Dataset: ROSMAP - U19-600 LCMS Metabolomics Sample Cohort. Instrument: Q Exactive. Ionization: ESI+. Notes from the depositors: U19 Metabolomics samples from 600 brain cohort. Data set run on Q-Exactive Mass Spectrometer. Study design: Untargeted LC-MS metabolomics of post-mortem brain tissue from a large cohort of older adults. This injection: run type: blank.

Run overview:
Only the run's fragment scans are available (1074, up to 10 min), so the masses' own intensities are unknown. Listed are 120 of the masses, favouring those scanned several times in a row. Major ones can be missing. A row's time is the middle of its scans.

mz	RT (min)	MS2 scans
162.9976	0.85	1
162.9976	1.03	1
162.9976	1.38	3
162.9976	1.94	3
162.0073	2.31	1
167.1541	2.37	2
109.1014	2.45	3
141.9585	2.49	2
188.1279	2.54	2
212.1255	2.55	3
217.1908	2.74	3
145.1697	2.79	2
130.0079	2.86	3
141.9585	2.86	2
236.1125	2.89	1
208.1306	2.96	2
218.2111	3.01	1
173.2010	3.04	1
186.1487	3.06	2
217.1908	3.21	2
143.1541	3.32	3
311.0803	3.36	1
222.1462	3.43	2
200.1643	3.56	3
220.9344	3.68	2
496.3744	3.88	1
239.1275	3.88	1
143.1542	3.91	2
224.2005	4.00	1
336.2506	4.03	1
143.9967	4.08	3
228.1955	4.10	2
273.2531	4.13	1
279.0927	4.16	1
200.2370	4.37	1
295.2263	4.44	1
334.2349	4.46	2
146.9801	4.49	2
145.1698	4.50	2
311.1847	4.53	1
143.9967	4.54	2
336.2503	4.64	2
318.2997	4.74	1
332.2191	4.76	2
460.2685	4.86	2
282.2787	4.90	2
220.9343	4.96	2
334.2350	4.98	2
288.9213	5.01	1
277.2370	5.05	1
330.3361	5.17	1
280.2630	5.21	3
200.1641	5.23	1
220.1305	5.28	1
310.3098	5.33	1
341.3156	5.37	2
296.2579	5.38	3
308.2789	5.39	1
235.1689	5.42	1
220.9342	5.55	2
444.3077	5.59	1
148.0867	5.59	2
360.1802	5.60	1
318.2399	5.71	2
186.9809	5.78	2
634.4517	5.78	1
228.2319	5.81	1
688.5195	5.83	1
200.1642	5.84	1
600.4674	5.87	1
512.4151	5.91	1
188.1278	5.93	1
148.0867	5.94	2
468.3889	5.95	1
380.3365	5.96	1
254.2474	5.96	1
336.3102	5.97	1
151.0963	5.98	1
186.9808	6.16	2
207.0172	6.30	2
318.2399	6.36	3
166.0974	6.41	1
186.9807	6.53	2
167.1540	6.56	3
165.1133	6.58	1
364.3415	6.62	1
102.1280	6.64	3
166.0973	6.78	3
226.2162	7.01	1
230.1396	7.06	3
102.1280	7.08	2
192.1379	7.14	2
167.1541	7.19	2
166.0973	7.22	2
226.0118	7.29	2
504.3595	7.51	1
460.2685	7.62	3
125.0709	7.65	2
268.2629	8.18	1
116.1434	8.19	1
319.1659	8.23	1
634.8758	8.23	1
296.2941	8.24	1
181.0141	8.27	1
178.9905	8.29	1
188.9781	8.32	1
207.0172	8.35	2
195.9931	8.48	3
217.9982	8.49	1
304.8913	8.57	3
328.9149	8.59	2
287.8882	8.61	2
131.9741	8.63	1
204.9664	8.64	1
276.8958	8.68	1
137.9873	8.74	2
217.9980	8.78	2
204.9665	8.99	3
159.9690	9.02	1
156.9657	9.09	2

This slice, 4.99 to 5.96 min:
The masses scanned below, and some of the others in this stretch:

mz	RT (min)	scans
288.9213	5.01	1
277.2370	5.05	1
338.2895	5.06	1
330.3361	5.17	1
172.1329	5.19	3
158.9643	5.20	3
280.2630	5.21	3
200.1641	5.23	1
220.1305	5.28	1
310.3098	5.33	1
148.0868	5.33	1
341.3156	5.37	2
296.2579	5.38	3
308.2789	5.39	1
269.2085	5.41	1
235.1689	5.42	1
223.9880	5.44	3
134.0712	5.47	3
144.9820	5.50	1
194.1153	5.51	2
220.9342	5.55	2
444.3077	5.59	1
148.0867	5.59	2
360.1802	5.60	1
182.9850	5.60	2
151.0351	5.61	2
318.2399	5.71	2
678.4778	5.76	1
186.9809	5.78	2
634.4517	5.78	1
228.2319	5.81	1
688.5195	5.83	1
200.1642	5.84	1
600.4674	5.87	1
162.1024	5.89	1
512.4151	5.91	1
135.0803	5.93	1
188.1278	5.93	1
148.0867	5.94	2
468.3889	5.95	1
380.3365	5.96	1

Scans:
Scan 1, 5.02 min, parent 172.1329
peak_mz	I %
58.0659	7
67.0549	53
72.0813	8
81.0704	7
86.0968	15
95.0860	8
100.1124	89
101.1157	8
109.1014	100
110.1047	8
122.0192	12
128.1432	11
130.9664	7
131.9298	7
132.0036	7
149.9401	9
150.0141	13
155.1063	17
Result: Ion formula C9H18NO2+; adduct and structure open. Estimated probability 1.00.
Peak formulas, by exact mass:
- 155.1063 = C9H15O2+ (loss of NH3)
- 109.1014 = C8H13+ (loss of CH5NO2)
- 95.0860 = C7H11+ (loss of C2H7NO2)
- 81.0704 = C6H9+ (loss of C3H9NO2)
- 67.0549 = C5H7+

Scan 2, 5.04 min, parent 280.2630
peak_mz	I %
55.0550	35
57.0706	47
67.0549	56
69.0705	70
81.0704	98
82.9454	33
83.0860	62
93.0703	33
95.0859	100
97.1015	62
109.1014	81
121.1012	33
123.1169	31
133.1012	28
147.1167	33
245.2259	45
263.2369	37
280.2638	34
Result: Ion formula C18H34NO+; adduct and structure open. Estimated probability 1.00.
Peak formulas, by exact mass:
- 280.2638 = C18H34NO+ precursor
- 263.2369 = C18H31O+ (loss of NH3)
- 245.2259 = C18H29+ (loss of H2O + NH3)
- 147.1167 = C11H15+
- 133.1012 = C10H13+
- 123.1169 = C9H15+
- 121.1012 = C9H13+
- 109.1014 = C8H13+
- 97.1015 = C7H13+
- 95.0859 = C7H11+
- 93.0703 = C7H9+
- 83.0860 = C6H11+
- 81.0704 = C6H9+
- 69.0705 = C5H9+
- 67.0549 = C5H7+
- 57.0706 = C4H9+
- 55.0550 = C4H7+

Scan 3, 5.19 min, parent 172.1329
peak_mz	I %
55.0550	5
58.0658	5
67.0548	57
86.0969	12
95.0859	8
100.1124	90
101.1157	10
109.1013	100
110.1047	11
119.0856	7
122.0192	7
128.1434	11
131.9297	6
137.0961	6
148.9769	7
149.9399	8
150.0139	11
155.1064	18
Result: Ion formula C9H18NO2+; adduct and structure open. Estimated probability 1.00.
Peak formulas, by exact mass:
- 155.1064 = C9H15O2+ (loss of NH3)
- 137.0961 = C9H13O+ (loss of H2O + NH3)
- 119.0856 = C9H11+ (loss of 2 H2O + NH3)
- 109.1013 = C8H13+ (loss of CH5NO2)
- 95.0859 = C7H11+ (loss of C2H7NO2)
- 67.0548 = C5H7+
- 55.0550 = C4H7+

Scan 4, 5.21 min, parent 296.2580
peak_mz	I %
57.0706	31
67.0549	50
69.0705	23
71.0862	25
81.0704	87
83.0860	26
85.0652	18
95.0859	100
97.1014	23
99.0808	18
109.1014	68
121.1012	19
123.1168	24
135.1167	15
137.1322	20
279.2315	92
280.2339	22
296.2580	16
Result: Ion formula C18H34NO2+; adduct and structure open. Estimated probability 0.99.
Peak formulas, by exact mass:
- 296.2580 = C18H34NO2+ precursor
- 279.2315 = C18H31O2+ (loss of NH3)
- 137.1322 = C10H17+
- 135.1167 = C10H15+
- 123.1168 = C9H15+
- 121.1012 = C9H13+
- 109.1014 = C8H13+
- 99.0808 = C6H11O+
- 97.1014 = C7H13+
- 95.0859 = C7H11+
- 85.0652 = C5H9O+
- 83.0860 = C6H11+
- 81.0704 = C6H9+
- 71.0862 = C5H11+
- 69.0705 = C5H9+
- 67.0549 = C5H7+
- 57.0706 = C4H9+

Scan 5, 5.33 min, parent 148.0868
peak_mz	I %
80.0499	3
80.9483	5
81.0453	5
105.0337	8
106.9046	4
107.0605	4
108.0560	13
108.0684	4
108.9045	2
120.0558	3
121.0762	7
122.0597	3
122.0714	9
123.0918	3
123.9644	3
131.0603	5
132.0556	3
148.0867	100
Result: Ion formula C8H10N3+; adduct and structure open. Estimated probability 0.98.
Peak formulas, by exact mass:
- 148.0867 = C8H10N3+ precursor
- 132.0556 = C7H6N3+ (loss of CH4)
- 131.0603 = C8H7N2+ (loss of NH3)
- 122.0714 = C6H8N3+ (loss of C2H2)
- 121.0762 = C7H9N2+ (loss of HCN)
- 120.0558 = C6H6N3+ (loss of C2H4)
- 108.0684 = C6H8N2+•
- 108.0560 = C5H6N3+ (loss of C3H4)
- 107.0605 = C6H7N2+ (loss of C2H3N)
- 81.0453 = C4H5N2+ (loss of C4H5N)
- 80.0499 = C5H6N+ (loss of C3H4N2)

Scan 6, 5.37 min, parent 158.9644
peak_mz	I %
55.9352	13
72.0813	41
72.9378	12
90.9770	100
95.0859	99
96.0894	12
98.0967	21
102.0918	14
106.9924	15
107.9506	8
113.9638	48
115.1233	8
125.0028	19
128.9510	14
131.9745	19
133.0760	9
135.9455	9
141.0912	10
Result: Likely salt cluster ion. This scan alone may not settle the call. Estimated probability 0.78.

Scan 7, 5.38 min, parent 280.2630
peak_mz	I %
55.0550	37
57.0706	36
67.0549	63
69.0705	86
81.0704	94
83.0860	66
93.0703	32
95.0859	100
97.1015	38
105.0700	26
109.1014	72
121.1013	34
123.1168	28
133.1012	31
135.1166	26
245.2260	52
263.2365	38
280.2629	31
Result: A weak lead: FA 18:2 amide, C18H33NO, [M+H]+. Estimated probability 0.66.
Peak formulas, by exact mass:
- 280.2629 = C18H34NO+ precursor
- 263.2365 = C18H31O+ (loss of NH3)
- 245.2260 = C18H29+ (loss of H2O + NH3)
- 135.1166 = C10H15+
- 133.1012 = C10H13+
- 123.1168 = C9H15+
- 121.1013 = C9H13+
- 109.1014 = C8H13+
- 105.0700 = C8H9+
- 97.1015 = C7H13+
- 95.0859 = C7H11+
- 93.0703 = C7H9+
- 83.0860 = C6H11+
- 81.0704 = C6H9+
- 69.0705 = C5H9+
- 67.0549 = C5H7+
- 57.0706 = C4H9+
- 55.0550 = C4H7+

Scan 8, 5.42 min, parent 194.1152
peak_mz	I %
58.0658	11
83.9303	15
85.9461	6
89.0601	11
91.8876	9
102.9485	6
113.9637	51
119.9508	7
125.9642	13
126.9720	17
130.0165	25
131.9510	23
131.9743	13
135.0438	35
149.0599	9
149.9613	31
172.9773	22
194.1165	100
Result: Likely inorganic or metal-containing ion. This scan alone may not settle the call. Estimated probability 0.78.

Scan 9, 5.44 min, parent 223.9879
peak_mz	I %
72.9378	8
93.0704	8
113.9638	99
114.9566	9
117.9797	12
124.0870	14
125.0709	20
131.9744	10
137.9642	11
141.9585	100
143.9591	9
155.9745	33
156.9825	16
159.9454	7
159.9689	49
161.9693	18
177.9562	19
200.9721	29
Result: Likely inorganic or metal-containing ion. Estimated probability 0.80.

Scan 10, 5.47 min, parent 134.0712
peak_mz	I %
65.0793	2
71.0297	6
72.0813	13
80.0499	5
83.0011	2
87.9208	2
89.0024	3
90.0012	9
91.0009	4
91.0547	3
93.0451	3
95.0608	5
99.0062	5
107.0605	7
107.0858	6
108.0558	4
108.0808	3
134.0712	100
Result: Tentative composition C7H8N3+.

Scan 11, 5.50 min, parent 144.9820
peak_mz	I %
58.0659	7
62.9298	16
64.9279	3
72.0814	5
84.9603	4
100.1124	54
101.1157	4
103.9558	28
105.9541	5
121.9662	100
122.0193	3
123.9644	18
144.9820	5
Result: Likely inorganic or metal-containing ion. Estimated probability 0.80.

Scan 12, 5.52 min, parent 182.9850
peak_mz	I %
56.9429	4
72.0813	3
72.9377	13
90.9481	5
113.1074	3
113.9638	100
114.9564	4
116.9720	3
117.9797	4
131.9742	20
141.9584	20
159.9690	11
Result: Likely inorganic or metal-containing ion. Estimated probability 0.80.

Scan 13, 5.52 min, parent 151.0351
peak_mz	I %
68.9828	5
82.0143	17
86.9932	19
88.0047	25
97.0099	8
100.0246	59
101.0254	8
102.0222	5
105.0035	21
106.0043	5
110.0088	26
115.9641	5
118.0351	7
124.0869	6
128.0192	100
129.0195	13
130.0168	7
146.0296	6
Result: Probably not a sample metabolite as such: magnesium adduct ion, MgC5H7N2O2+. Estimated probability 0.79.

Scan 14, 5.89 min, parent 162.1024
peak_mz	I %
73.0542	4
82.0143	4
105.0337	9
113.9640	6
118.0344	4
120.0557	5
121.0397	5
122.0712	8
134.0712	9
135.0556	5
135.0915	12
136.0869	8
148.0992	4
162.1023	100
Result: C9H12N3+; most likely C9H11N3 as [M+H]+. No structure assigned. Estimated probability 0.83.
Peak formulas, by exact mass:
- 162.1023 = C9H12N3+ precursor
- 136.0869 = C7H10N3+ (loss of C2H2)
- 135.0915 = C8H11N2+ (loss of HCN)
- 134.0712 = C7H8N3+ (loss of C2H4)
- 122.0712 = C6H8N3+ (loss of C3H4)
- 120.0557 = C6H6N3+ (loss of C3H6)
Candidates for C9H11N3 [M+H]+, with the chance of each:
- 0.11 Nc1ncnc2c1C1CCCC21
- 0.05 2-methyl-4,5,6,7-tetrahydroindazole-7-carbonitrile, Cn1cc2c(n1)C(C#N)CCC2
- 0.04 N-(5-ethenyl-6-methylpyrimidin-4-yl)ethanimine, C=Cc1c(C)ncnc1N=CC
- 0.80 other

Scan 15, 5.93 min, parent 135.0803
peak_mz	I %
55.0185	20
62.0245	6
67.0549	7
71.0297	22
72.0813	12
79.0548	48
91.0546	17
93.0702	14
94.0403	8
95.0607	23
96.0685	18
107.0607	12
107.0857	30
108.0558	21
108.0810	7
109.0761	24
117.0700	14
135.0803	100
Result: Ion formula C9H11O+; adduct and structure open.

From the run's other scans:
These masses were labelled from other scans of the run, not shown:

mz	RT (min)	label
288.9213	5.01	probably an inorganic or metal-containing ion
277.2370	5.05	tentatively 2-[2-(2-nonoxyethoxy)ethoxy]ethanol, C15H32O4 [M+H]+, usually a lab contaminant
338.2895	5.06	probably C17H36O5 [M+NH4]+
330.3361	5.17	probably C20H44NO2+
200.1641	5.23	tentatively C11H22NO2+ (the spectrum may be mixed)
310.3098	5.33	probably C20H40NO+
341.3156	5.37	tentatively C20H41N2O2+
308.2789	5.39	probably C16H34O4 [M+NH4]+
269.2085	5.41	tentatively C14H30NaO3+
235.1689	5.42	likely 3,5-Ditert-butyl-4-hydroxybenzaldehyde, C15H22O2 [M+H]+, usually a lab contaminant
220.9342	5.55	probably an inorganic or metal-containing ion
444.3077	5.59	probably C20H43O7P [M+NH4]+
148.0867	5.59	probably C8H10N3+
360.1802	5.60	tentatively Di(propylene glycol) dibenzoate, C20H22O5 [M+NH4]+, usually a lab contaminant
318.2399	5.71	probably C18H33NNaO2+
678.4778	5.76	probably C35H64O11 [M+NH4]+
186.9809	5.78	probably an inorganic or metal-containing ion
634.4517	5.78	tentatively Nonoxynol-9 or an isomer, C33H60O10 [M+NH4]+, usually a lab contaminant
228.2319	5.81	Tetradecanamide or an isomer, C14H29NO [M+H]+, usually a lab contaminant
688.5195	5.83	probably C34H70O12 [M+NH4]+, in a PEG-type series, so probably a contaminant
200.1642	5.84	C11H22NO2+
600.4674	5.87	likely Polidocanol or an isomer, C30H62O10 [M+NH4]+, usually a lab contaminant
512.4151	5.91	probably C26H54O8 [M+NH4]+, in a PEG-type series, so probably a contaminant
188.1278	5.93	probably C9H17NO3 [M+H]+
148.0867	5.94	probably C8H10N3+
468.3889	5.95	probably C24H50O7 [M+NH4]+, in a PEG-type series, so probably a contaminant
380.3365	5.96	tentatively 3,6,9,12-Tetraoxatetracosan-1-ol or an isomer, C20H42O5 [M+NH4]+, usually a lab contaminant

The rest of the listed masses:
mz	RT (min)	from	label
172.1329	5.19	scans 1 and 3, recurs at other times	C9H18NO2+ (perhaps background, or a peak's tail)
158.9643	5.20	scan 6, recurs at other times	probably a salt cluster ion (perhaps background, or a peak's tail)
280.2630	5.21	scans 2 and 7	tentatively FA 18:2 amide, C18H33NO [M+H]+
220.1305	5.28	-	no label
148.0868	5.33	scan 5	C8H10N3+
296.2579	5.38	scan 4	C18H34NO2+
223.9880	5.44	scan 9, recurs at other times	probably an inorganic or metal-containing ion (perhaps background, or a peak's tail)
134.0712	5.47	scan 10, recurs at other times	tentatively C7H8N3+ (perhaps background, or a peak's tail)
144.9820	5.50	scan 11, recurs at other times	probably an inorganic or metal-containing ion (perhaps background, or a peak's tail)
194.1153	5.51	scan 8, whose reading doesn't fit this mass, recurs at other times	no label (perhaps background, or a peak's tail)
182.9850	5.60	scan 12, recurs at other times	probably an inorganic or metal-containing ion (perhaps background, or a peak's tail)
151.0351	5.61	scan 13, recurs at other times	probably a magnesium adduct ion (perhaps background, or a peak's tail)
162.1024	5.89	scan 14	probably C9H11N3 [M+H]+
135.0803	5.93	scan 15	probably C9H11O+